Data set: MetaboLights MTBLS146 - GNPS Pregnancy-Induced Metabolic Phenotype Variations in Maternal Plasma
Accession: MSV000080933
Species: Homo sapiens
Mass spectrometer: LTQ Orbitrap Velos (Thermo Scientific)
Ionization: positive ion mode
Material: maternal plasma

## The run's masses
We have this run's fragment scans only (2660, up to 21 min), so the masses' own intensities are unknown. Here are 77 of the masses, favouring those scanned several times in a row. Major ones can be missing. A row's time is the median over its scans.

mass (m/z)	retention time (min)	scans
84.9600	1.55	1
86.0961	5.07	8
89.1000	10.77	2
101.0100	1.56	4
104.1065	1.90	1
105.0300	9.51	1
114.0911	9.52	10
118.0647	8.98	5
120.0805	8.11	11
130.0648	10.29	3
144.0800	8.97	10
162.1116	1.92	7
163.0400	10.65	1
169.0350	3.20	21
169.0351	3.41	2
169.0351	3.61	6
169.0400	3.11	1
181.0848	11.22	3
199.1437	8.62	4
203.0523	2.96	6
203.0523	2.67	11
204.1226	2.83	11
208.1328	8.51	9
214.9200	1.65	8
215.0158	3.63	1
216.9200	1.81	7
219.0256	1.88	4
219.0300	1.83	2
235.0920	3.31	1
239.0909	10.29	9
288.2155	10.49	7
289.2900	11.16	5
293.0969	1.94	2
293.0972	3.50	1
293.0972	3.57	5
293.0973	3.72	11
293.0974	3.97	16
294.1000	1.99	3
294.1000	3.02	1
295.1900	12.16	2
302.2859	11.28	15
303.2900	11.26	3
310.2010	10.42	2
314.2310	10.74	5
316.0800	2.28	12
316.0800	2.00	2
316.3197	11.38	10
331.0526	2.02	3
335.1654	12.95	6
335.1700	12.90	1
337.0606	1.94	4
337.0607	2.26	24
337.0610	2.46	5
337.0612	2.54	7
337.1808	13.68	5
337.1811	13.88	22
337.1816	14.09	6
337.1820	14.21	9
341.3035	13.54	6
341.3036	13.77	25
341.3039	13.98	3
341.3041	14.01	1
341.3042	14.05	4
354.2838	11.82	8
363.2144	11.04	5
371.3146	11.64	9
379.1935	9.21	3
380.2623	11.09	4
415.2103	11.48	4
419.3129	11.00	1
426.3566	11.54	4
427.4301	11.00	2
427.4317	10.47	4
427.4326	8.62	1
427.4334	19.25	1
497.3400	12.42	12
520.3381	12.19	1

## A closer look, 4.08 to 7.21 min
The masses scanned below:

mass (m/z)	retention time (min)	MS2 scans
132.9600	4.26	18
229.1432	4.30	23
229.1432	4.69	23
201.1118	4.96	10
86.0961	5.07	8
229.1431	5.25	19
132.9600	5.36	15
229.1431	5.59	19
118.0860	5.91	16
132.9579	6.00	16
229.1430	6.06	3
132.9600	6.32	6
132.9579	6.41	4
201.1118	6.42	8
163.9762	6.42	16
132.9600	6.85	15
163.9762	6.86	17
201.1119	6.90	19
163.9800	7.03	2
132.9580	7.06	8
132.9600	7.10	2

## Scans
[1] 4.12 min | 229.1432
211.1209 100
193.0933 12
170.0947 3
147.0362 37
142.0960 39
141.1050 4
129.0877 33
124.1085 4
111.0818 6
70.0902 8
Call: Tentative composition C12H21O4+. This scan alone may not settle the call. Some main peaks are unassigned, so the spectrum may be mixed.

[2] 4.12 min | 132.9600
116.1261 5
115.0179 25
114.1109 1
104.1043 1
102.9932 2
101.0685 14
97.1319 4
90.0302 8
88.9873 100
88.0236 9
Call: Reads as inorganic or metal-containing ion. This scan alone may not settle the call. (p = 0.78)

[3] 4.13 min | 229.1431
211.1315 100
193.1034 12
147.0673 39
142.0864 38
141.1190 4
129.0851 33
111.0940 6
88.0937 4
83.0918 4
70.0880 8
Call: Tentative composition C12H21O4+. This scan alone may not settle the call. Some main peaks are unassigned, so the spectrum may be mixed.

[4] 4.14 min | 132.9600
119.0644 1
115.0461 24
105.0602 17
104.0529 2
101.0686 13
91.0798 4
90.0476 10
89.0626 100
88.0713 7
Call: Reads as inorganic or metal-containing ion. This scan alone may not settle the call. (p = 0.78)

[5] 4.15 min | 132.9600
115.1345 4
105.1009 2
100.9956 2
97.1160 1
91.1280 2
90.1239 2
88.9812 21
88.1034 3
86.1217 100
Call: Reads as inorganic or metal-containing ion. This scan alone may not settle the call. (p = 0.78)

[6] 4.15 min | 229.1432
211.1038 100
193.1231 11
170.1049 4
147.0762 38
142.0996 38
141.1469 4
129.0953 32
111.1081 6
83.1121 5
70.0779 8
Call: Tentative composition C12H21O4+. This scan alone may not settle the call. Some main peaks are unassigned, so the spectrum may be mixed.

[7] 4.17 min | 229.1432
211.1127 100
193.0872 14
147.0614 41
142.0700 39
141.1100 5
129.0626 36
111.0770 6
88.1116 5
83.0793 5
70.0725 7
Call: Composition C12H21O4+; not identified further. This scan alone may not settle the call. Some main peaks are unassigned, so the spectrum may be mixed.

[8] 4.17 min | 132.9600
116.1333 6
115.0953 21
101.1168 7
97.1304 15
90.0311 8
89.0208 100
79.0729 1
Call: Reads as inorganic or metal-containing ion. This scan alone may not settle the call. (p = 0.78)

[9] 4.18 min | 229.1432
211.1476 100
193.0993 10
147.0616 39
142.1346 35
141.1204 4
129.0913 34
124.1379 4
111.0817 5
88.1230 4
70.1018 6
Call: Composition C12H21O4+; not identified further. This scan alone may not settle the call. Some main peaks are unassigned, so the spectrum may be mixed.

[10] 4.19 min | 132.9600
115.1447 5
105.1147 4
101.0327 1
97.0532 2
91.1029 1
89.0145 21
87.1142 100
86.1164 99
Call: Reads as inorganic or metal-containing ion. This scan alone may not settle the call. (p = 0.78)

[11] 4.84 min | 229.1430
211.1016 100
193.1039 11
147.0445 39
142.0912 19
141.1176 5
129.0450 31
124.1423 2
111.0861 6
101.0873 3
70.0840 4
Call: Tentative composition C12H21O4+. This scan alone may not settle the call. Some main peaks are unassigned, so the spectrum may be mixed.

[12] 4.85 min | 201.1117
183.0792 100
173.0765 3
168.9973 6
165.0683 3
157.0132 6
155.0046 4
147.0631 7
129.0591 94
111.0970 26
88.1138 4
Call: Tentative composition C10H17O4+. This scan alone may not settle the call. Some main peaks are unassigned, so the spectrum may be mixed.

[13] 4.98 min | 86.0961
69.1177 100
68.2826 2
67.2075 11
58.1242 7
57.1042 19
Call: Tentative composition C5H12N+. This scan alone may not settle the call. Some main peaks are unassigned, so the spectrum may be mixed.

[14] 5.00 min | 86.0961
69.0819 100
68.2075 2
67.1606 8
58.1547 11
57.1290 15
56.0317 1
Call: Tentative composition C5H12N+. This scan alone may not settle the call. Some main peaks are unassigned, so the spectrum may be mixed.

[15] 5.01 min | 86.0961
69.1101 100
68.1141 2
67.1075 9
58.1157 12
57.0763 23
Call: Tentative composition C5H12N+. This scan alone may not settle the call. Some main peaks are unassigned, so the spectrum may be mixed.

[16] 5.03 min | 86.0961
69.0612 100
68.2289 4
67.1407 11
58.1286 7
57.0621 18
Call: Composition C5H12N+; not identified further. This scan alone may not settle the call. Some main peaks are unassigned, so the spectrum may be mixed.

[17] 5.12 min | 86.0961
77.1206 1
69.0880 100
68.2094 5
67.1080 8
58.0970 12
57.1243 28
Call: Composition C5H12N+; not identified further. This scan alone may not settle the call. Some main peaks are unassigned, so the spectrum may be mixed.

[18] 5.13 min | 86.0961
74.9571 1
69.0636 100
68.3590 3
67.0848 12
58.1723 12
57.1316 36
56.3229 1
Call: Composition C5H12N+; not identified further. This scan alone may not settle the call. Some main peaks are unassigned, so the spectrum may be mixed.

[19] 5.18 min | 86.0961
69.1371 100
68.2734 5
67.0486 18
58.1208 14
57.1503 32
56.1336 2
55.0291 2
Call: Composition C5H12N+; not identified further. This scan alone may not settle the call. Some main peaks are unassigned, so the spectrum may be mixed.

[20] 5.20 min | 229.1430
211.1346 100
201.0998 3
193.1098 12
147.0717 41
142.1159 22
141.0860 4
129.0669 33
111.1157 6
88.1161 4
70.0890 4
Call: Tentative composition C12H21O4+. This scan alone may not settle the call. Some main peaks are unassigned, so the spectrum may be mixed.

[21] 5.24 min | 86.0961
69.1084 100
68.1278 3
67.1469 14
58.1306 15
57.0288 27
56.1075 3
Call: Tentative composition C5H12N+. This scan alone may not settle the call. Some main peaks are unassigned, so the spectrum may be mixed.

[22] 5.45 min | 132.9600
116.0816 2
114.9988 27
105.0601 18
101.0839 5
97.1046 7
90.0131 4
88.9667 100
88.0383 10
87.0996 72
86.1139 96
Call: Reads as inorganic or metal-containing ion. This scan alone may not settle the call. (p = 0.78)

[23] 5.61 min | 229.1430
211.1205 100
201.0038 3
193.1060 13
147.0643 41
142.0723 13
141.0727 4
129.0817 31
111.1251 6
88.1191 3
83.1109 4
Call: Tentative composition C12H21O4+. This scan alone may not settle the call. Some main peaks are unassigned, so the spectrum may be mixed.

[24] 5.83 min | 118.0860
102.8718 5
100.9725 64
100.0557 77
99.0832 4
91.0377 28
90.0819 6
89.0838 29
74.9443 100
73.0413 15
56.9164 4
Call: Tentative composition C5H12NO2+. Some main peaks are unassigned, so the spectrum may be mixed.

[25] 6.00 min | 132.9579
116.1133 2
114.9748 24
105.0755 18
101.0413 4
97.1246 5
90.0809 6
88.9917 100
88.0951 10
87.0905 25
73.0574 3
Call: Reads as inorganic or metal-containing ion. This scan alone may not settle the call. (p = 0.73)

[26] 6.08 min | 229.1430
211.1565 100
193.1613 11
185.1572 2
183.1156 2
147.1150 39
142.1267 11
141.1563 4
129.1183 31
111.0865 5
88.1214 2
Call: Tentative composition C12H21O4+. This scan alone may not settle the call. Some main peaks are unassigned, so the spectrum may be mixed.

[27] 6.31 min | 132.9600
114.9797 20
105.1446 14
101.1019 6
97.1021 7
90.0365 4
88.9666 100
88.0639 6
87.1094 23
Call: Reads as inorganic or metal-containing ion. This scan alone may not settle the call. (p = 0.78)

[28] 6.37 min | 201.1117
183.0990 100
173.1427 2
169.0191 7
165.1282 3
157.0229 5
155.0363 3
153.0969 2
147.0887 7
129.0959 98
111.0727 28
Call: Tentative composition C10H17O4+. This scan alone may not settle the call. Some main peaks are unassigned, so the spectrum may be mixed.

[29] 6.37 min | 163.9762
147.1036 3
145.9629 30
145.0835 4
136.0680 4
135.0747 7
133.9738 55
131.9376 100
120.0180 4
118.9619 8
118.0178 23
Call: Reads as inorganic or metal-containing ion. This scan alone may not settle the call. (p = 0.76)

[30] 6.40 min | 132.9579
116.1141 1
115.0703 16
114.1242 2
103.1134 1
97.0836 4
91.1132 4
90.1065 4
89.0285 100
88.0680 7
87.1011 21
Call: Reads as inorganic or metal-containing ion. This scan alone may not settle the call. (p = 0.68)

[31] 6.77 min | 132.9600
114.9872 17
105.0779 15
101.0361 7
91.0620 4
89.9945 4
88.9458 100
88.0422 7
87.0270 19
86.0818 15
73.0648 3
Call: Reads as inorganic or metal-containing ion. This scan alone may not settle the call. (p = 0.78)

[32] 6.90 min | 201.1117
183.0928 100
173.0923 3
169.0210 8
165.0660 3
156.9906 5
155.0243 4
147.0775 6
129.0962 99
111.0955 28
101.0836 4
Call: Tentative composition C10H17O4+. This scan alone may not settle the call. Some main peaks are unassigned, so the spectrum may be mixed.

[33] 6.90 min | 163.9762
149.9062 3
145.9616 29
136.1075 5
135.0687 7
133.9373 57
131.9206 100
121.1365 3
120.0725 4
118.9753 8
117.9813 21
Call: Reads as inorganic or metal-containing ion. This scan alone may not settle the call. (p = 0.74)

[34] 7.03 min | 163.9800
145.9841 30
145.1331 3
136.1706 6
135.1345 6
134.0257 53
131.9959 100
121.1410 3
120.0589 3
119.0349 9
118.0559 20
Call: Reads as inorganic or metal-containing ion. This scan alone may not settle the call. (p = 0.78)

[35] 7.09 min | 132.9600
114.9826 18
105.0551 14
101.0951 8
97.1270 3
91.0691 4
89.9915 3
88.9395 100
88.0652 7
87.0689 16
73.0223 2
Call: Reads as inorganic or metal-containing ion. This scan alone may not settle the call. (p = 0.78)

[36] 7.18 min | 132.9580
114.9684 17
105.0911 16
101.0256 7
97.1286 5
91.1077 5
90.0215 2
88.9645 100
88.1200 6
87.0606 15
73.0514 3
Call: Reads as inorganic or metal-containing ion. This scan alone may not settle the call. (p = 0.69)

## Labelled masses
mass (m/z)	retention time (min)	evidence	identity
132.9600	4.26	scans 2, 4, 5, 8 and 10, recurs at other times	probably an inorganic or metal-containing ion (perhaps background, or a peak's tail)
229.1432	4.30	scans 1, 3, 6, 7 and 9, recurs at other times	tentatively C12H21O4+ (the spectrum may be mixed) (perhaps background, or a peak's tail)
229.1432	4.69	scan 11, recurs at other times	tentatively C12H21O4+ (the spectrum may be mixed) (perhaps background, or a peak's tail)
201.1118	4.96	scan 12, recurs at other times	tentatively C10H17O4+ (the spectrum may be mixed) (perhaps background, or a peak's tail)
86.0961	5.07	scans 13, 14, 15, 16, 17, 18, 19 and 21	tentatively C5H12N+ (the spectrum may be mixed)
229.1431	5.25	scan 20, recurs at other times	tentatively C12H21O4+ (the spectrum may be mixed) (perhaps background, or a peak's tail)
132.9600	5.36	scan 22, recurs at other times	probably an inorganic or metal-containing ion (perhaps background, or a peak's tail)
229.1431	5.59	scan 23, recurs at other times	tentatively C12H21O4+ (the spectrum may be mixed) (perhaps background, or a peak's tail)
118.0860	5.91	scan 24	tentatively C5H12NO2+ (the spectrum may be mixed)
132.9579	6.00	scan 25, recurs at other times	probably an inorganic or metal-containing ion (perhaps background, or a peak's tail)
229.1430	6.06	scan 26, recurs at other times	tentatively C12H21O4+ (the spectrum may be mixed) (perhaps background, or a peak's tail)
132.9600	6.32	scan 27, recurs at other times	probably an inorganic or metal-containing ion (perhaps background, or a peak's tail)
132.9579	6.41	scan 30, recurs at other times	probably an inorganic or metal-containing ion (perhaps background, or a peak's tail)
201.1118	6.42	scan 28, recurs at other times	tentatively C10H17O4+ (the spectrum may be mixed) (perhaps background, or a peak's tail)
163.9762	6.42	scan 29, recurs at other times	probably an inorganic or metal-containing ion (perhaps background, or a peak's tail)
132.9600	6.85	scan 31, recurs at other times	probably an inorganic or metal-containing ion (perhaps background, or a peak's tail)
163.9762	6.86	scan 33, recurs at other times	probably an inorganic or metal-containing ion (perhaps background, or a peak's tail)
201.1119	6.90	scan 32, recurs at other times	tentatively C10H17O4+ (the spectrum may be mixed) (perhaps background, or a peak's tail)
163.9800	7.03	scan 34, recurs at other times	probably an inorganic or metal-containing ion (perhaps background, or a peak's tail)
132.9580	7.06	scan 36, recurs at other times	probably an inorganic or metal-containing ion (perhaps background, or a peak's tail)
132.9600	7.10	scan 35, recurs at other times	probably an inorganic or metal-containing ion (perhaps background, or a peak's tail)